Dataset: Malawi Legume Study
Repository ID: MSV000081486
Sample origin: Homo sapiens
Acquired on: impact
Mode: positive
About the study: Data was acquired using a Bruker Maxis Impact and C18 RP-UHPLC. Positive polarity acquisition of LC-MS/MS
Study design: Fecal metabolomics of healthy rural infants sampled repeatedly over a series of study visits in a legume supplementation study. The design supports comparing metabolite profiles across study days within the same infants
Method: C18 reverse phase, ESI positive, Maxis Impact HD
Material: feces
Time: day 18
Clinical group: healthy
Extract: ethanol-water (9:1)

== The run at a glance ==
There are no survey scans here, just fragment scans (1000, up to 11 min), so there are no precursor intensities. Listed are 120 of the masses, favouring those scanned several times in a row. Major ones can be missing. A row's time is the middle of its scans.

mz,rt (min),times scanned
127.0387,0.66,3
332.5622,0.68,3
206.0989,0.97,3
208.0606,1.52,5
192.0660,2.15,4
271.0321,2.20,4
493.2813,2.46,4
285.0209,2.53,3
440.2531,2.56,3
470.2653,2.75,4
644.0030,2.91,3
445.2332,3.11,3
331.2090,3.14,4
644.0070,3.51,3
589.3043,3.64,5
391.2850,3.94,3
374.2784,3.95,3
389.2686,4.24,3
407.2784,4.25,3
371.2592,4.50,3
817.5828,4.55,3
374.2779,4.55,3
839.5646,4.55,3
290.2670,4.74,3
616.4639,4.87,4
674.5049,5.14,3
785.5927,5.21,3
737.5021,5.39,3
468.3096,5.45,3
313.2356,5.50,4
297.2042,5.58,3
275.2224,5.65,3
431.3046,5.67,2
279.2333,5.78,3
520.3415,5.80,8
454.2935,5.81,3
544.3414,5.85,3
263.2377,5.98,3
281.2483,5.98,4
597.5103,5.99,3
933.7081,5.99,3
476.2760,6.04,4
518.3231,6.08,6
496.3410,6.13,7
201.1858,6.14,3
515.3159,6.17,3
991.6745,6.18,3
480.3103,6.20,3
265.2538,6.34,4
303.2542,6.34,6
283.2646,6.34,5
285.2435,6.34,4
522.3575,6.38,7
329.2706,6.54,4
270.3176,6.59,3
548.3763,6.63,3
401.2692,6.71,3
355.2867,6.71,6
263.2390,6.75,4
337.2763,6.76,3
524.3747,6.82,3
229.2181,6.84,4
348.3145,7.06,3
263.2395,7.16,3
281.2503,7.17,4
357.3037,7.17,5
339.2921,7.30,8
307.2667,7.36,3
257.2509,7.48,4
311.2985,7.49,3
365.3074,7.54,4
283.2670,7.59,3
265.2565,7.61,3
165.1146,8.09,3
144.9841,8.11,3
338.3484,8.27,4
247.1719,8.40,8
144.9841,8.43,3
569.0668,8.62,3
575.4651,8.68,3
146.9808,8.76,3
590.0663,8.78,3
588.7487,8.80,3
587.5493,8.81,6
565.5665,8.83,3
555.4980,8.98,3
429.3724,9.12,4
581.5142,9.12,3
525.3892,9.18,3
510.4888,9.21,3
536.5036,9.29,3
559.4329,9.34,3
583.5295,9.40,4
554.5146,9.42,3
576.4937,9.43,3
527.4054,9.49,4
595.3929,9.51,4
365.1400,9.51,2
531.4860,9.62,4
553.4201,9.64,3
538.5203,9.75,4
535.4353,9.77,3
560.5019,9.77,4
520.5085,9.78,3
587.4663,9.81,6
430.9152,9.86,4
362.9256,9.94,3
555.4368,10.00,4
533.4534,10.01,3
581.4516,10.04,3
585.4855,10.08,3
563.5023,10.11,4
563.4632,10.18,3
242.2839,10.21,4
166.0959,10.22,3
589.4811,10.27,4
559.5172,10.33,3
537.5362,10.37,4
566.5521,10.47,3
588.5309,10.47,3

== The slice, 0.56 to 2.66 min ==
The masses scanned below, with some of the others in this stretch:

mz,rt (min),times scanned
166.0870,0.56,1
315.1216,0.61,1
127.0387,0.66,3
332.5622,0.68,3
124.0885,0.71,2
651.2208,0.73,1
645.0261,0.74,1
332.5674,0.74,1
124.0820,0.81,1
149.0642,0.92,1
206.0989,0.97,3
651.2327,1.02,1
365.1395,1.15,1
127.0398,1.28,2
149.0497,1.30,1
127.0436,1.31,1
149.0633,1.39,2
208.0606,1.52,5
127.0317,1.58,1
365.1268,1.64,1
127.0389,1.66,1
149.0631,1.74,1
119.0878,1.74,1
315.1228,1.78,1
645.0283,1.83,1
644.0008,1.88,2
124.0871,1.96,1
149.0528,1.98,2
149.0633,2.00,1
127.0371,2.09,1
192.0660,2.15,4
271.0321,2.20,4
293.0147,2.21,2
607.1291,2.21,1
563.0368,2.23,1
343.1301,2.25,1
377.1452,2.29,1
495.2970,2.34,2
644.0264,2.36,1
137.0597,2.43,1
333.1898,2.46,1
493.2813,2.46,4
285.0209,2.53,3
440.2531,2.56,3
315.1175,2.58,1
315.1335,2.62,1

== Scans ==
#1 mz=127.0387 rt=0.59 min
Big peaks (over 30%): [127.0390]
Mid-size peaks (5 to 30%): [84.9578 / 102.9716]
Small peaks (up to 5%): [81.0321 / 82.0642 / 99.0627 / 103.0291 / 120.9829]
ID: Best ion formula, uncertain: C6H7O3+.

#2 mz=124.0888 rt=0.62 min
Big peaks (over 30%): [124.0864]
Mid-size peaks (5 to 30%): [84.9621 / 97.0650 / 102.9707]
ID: Best ion formula, uncertain: C6H10N3+. A better scan would help confirm this.

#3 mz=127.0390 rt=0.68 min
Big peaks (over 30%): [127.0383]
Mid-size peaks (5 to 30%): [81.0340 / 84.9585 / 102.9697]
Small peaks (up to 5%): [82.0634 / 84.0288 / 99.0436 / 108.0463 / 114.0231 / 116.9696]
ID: Reads as inorganic or metal-containing ion.

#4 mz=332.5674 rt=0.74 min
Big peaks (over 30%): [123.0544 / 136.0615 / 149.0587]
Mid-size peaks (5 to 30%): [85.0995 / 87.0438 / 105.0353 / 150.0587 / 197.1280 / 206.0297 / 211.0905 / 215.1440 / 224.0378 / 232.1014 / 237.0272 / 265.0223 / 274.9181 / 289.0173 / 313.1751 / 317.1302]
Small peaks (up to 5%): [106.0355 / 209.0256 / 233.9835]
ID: Fragments with one fitting formula: 87.0438 C4H7O2+, 85.0995 C6H13+. No confident formula. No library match.

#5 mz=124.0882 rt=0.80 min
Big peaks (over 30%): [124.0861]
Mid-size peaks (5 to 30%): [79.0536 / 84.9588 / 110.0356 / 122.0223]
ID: Best ion formula, uncertain: C6H10N3+. A better scan would help confirm this.

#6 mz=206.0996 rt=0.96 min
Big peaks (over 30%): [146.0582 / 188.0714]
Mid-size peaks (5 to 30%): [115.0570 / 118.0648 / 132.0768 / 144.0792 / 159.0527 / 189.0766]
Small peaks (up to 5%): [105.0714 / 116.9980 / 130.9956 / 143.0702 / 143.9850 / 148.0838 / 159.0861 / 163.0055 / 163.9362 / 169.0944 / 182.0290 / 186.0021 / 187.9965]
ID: Best ion formula, uncertain: C15H12N+. May be an in-source fragment. Much of the strong signal is not assigned to this ion.

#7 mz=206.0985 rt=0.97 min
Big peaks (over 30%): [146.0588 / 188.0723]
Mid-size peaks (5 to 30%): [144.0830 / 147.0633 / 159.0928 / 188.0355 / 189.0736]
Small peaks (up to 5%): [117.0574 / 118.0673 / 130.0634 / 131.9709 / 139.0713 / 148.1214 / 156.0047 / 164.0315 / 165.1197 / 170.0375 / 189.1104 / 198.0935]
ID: Best ion formula, uncertain: C15H12N+. May be an in-source fragment. Much of the strong signal is not assigned to this ion.

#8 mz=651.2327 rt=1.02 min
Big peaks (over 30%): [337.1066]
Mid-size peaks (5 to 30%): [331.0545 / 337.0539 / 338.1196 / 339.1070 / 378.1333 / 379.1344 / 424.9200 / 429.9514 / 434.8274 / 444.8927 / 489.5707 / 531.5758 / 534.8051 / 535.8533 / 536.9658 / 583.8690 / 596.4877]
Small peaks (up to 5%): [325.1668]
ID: Tentative formulas, best first: C31H39O15+, score 0.32. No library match.

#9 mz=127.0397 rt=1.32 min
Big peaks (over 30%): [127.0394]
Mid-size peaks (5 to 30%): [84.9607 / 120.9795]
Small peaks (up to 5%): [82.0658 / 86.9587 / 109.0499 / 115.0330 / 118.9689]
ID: Best ion formula, uncertain: C6H7O3+. A better scan would help confirm this.

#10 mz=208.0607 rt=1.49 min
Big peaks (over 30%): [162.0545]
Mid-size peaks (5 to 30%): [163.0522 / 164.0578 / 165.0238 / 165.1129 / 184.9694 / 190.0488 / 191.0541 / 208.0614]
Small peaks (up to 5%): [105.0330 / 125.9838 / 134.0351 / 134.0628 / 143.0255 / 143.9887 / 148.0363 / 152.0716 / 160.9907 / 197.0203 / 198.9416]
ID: Likely formula C10H9NO4 ([M+H]+, ion C10H10NO4+). A better scan would help confirm this.
Assigned peaks: m/z 152.0716 C8H10NO2+ (loss of C2O2); m/z 162.0545 C9H8NO2+ (loss of CH2O2); m/z 190.0488 C10H8NO3+ (loss of H2O); m/z 208.0614 C10H10NO4+ precursor
Ranked candidates for C10H9NO4 [M+H]+: 0.06 2-(6-hydroxy-2-oxo-1,3-dihydroindol-3-yl)acetic acid, O=C(O)CC1C(=O)Nc2cc(O)ccc21; 0.06 2-(7-hydroxy-2-oxo-1,3-dihydroindol-3-yl)acetic acid, O=C(O)CC1C(=O)Nc2c(O)cccc21; 0.04 2-(5-hydroxy-2-oxo-1,3-dihydroindol-3-yl)acetic acid, O=C(O)CC1C(=O)Nc2ccc(O)cc21 (in silico); 0.84 something else

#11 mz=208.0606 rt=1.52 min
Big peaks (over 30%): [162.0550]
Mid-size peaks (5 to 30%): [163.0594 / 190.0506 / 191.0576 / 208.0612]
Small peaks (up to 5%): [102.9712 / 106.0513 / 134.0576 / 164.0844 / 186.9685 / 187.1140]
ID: Likely formula C10H9NO4 ([M+H]+, ion C10H10NO4+). A better scan would help confirm this.
Assigned peaks: m/z 162.0550 C9H8NO2+ (loss of CH2O2); m/z 190.0506 C10H8NO3+ (loss of H2O); m/z 208.0612 C10H10NO4+ precursor

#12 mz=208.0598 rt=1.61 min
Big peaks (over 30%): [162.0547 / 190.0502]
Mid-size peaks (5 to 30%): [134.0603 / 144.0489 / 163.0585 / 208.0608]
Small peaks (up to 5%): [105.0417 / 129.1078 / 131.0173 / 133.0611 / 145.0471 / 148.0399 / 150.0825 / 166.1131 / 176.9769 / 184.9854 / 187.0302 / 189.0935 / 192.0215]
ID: Likely formula C10H9NO4 ([M+H]+, ion C10H10NO4+). A better scan would help confirm this.
Assigned peaks: m/z 134.0603 C8H8NO+ (loss of C2H2O3); m/z 162.0547 C9H8NO2+ (loss of CH2O2); m/z 190.0502 C10H8NO3+ (loss of H2O); m/z 208.0608 C10H10NO4+ precursor

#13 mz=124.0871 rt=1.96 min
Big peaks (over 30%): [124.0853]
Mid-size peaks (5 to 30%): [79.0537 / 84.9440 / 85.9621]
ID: Likely formula C6H9N3 ([M+H]+, ion C6H10N3+).

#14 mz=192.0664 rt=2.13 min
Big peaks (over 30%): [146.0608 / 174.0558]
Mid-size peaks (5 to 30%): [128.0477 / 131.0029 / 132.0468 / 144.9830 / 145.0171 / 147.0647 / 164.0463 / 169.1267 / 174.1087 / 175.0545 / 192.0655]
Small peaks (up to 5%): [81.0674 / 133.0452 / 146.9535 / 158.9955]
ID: Likely (2-oxo-2,3-dihydro-1H-indol-3-yl)acetic acid, O=C(O)CC1C(O)=Nc2ccccc21 (C10H9NO3, [M+H]+). Class: Indoles and derivatives.
Assigned peaks: m/z 128.0477 C9H6N+ (loss of CH2O2 + H2O); m/z 146.0608 C9H8NO+ (loss of CH2O2); m/z 174.0558 C10H8NO2+ (loss of H2O); m/z 192.0655 C10H10NO3+ precursor
Ranked candidates for C10H9NO3 [M+H]+: 0.76 (2-oxo-2,3-dihydro-1H-indol-3-yl)acetic acid, O=C(O)CC1C(O)=Nc2ccccc21; 0.03 4-hydroxy-1,2-dihydroquinoline-2-carboxylic acid, O=C(O)C1C=C(O)c2ccccc2N1; 0.21 something else

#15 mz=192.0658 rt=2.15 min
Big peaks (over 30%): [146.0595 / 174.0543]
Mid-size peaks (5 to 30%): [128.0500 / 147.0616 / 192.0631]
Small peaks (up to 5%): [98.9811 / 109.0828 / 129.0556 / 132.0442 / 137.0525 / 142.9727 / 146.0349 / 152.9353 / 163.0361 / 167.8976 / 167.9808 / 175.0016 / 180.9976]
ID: Likely (2-oxo-2,3-dihydro-1H-indol-3-yl)acetic acid, O=C(O)CC1C(O)=Nc2ccccc21 (C10H9NO3, [M+H]+). Class: Indoles and derivatives.
Assigned peaks: m/z 128.0500 C9H6N+ (loss of CH2O2 + H2O); m/z 132.0442 C8H6NO+ (piece *C1C(O)=Nc2ccccc21); m/z 146.0595 C9H8NO+ (loss of CH2O2); m/z 174.0543 C10H8NO2+ (loss of H2O); m/z 192.0631 C10H10NO3+ precursor
Ranked candidates for C10H9NO3 [M+H]+: 0.77 (2-oxo-2,3-dihydro-1H-indol-3-yl)acetic acid, O=C(O)CC1C(O)=Nc2ccccc21; 0.03 4-hydroxy-1,2-dihydroquinoline-2-carboxylic acid, O=C(O)C1C=C(O)c2ccccc2N1; 0.20 something else

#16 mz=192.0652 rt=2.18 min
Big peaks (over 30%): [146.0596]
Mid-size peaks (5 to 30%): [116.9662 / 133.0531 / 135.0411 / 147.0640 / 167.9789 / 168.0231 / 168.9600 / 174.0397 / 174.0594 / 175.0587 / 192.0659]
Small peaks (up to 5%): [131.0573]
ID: Tentatively (2-oxo-2,3-dihydro-1H-indol-3-yl)acetic acid, O=C(O)CC1C(O)=Nc2ccccc21 (C10H9NO3, [M+H]+). A better scan would help confirm this.
Assigned peaks: m/z 146.0596 C9H8NO+ (loss of CH2O2); m/z 192.0659 C10H10NO3+ precursor
Ranked candidates for C10H9NO3 [M+H]+: 0.57 (2-oxo-2,3-dihydro-1H-indol-3-yl)acetic acid, O=C(O)CC1C(O)=Nc2ccccc21; 0.04 5-hydroxyindole-3-acetic acid, O=C(O)Cc1c[nH]c2ccc(O)cc12; 0.39 something else

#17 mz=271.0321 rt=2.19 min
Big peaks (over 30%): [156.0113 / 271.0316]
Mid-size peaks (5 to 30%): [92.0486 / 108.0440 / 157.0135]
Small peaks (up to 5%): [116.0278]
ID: [M+H]+ of sulfamethizole (C9H10N4O2S2); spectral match. Cc1nnc(NS(=O)(=O)c2ccc(N)cc2)s1. Class: Benzene and substituted derivatives.
Assigned peaks: m/z 92.0486 C6H6N+ (piece *c1ccc(N)cc1); m/z 108.0440 C6H6NO+; m/z 116.0278 C3H6N3S+; m/z 156.0113 C6H6NO2S+ (piece *S(=O)(=O)c1ccc(N)cc1); m/z 271.0316 C9H11N4O2S2+ precursor

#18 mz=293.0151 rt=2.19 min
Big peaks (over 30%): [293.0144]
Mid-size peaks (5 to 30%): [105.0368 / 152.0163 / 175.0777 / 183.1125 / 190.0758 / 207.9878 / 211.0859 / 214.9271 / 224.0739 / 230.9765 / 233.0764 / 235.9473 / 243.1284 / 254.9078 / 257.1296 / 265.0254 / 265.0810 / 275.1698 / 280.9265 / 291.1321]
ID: Elutes with scan 17, and together they fit one molecule, C9H10N4O2S2, as [M+H]+ there and [M+Na]+ here. So this ion is probably C9H10N4NaO2S2+.

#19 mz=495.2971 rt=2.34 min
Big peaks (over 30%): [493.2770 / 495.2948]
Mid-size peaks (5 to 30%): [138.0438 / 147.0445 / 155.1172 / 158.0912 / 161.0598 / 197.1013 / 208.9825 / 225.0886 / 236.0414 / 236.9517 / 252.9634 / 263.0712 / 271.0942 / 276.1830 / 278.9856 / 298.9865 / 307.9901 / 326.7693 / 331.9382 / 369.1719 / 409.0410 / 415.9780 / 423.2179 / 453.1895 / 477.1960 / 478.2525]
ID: Ion formula C28H39N4O4+; adduct and structure open. A better scan would help confirm this.

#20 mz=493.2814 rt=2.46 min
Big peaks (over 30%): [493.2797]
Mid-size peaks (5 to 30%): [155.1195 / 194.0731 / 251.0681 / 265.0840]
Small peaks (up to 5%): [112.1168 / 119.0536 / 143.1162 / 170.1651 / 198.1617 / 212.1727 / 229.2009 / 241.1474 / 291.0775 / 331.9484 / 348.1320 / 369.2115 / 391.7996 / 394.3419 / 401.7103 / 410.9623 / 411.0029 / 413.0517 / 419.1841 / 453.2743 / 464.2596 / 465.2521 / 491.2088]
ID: [M+H]+ of C28H36N4O4; a weak lead is O=C1C2c3cc(ccc3OC2c2ccc(O)cc2)C2CC(O)=NCCCN1CCCCNCCCN2 or something close to it. A better scan would help confirm this.
Assigned peaks: m/z 143.1162 C7H15N2O+; m/z 155.1195 C8H15N2O+; m/z 170.1651 C9H20N3+; m/z 229.2009 C11H25N4O+; m/z 241.1474 C14H17N4+; m/z 251.0681 C16H11O3+; m/z 265.0840 C17H13O3+; m/z 291.0775 C17H11N2O3+; m/z 348.1320 C20H18N3O3+; m/z 453.2743 C27H37N2O4+ (loss of CN2); m/z 465.2521 C26H33N4O4+ (loss of C2H4); m/z 493.2797 C28H37N4O4+ precursor
Ranked candidates for C28H36N4O4 [M+H]+: 0.38 O=C1C2c3cc(ccc3OC2c2ccc(O)cc2)C2CC(O)=NCCCN1CCCCNCCCN2; 0.11 O=C1CC2NCCCNCCCCN(CCCN1)C(=O)C1c3c(cccc32)OC1c1ccc(O)cc1; 0.05 O=C1CC2NCCCNCCCCN(CCCN1)C(=O)C=Cc1ccc(O)c(c1)Oc1ccc2cc1; 0.46 something else

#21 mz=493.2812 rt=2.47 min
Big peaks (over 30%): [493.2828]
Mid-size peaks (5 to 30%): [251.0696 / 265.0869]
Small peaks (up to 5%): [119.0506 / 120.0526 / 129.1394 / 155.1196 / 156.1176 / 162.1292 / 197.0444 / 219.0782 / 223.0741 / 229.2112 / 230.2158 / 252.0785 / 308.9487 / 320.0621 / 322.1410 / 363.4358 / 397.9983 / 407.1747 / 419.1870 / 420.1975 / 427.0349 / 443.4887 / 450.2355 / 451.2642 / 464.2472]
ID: [M+H]+ of C28H36N4O4; a weak lead is O=C1C2c3cc(ccc3OC2c2ccc(O)cc2)C2CC(O)=NCCCN1CCCCNCCCN2 or something close to it. A better scan would help confirm this.
Assigned peaks: m/z 119.0506 C8H7O+; m/z 129.1394 C7H17N2+; m/z 155.1196 C8H15N2O+; m/z 162.1292 C11H16N+; m/z 223.0741 C15H11O2+; m/z 251.0696 C16H11O3+; m/z 265.0869 C17H13O3+; m/z 322.1410 C20H20NO3+; m/z 407.1747 C22H23N4O4+ (loss of C6H14); m/z 450.2355 C26H32N3O4+ (loss of C2H5N); m/z 493.2828 C28H37N4O4+ precursor
Ranked candidates for C28H36N4O4 [M+H]+: 0.38 O=C1C2c3cc(ccc3OC2c2ccc(O)cc2)C2CC(O)=NCCCN1CCCCNCCCN2; 0.11 O=C1CC2NCCCNCCCCN(CCCN1)C(=O)C1c3c(cccc32)OC1c1ccc(O)cc1; 0.05 O=C1CC2NCCCNCCCCN(CCCN1)C(=O)C=Cc1ccc(O)c(c1)Oc1ccc2cc1; 0.46 something else

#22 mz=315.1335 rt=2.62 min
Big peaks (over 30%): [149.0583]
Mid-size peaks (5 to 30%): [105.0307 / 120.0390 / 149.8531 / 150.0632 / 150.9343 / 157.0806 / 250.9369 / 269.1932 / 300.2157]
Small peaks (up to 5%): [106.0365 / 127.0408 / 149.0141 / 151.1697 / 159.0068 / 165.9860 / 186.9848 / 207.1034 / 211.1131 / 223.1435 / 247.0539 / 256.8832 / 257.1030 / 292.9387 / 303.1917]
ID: Tentative formulas, best first: C17H19N2O4+, score 0.21. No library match.

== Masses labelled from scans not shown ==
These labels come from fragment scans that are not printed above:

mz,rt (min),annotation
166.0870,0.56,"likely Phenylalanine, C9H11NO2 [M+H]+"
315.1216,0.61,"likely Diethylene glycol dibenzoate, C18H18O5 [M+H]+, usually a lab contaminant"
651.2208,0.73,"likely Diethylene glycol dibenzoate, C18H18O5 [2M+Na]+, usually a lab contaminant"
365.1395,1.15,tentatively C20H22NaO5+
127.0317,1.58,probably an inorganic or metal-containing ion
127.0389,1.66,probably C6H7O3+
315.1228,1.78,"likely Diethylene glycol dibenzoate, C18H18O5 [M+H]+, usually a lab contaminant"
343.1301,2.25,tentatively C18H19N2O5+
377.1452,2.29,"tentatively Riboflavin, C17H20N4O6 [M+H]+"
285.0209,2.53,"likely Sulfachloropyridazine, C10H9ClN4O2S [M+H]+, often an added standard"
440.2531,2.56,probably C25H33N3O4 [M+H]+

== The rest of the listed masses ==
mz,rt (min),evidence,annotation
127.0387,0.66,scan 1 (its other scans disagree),tentatively C6H7O3+
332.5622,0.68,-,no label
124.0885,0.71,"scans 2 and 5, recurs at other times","tentatively C6H10N3+ (perhaps background, or a peak's tail)"
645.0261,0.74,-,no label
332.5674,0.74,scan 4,no label
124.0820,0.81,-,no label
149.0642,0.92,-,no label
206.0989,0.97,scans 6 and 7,tentatively C15H12N+ (the spectrum may be mixed)
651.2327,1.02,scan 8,no label
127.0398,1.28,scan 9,tentatively C6H7O3+
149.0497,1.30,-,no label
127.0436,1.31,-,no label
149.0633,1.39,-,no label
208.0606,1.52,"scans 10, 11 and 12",probably C10H9NO4 [M+H]+
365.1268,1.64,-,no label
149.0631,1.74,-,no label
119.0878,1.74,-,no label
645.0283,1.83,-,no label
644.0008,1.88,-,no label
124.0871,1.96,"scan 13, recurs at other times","probably C6H9N3 [M+H]+ (perhaps background, or a peak's tail)"
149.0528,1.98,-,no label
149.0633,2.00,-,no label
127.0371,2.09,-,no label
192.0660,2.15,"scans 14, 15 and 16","likely (2-oxo-2,3-dihydro-1H-indol-3-yl)acetic acid, C10H9NO3 [M+H]+"
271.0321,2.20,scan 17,"putatively sulfamethizole, C9H10N4O2S2 [M+H]+, often an added standard"
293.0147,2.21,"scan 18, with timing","probably [M+Na]+ of the molecule that gives 271.0321 (putatively sulfamethizole), often an added standard"
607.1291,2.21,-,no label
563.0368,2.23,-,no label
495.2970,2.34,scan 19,probably C28H39N4O4+
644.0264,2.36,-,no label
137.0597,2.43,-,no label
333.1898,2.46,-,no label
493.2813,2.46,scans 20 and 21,"tentatively O=C1C2c3cc(ccc3OC2c2ccc(O)cc2)C2CC(O)=NCCCN1CCCCNCCCN2 or an isomer, C28H36N4O4 [M+H]+"
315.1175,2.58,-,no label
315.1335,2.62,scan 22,no label

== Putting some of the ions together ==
- At 2.20 min, 2 masses probably come from one molecule, putatively sulfamethizole (C9H10N4O2S2), often an added standard: 271.0321 [M+H]+ and 293.0147 [M+Na]+.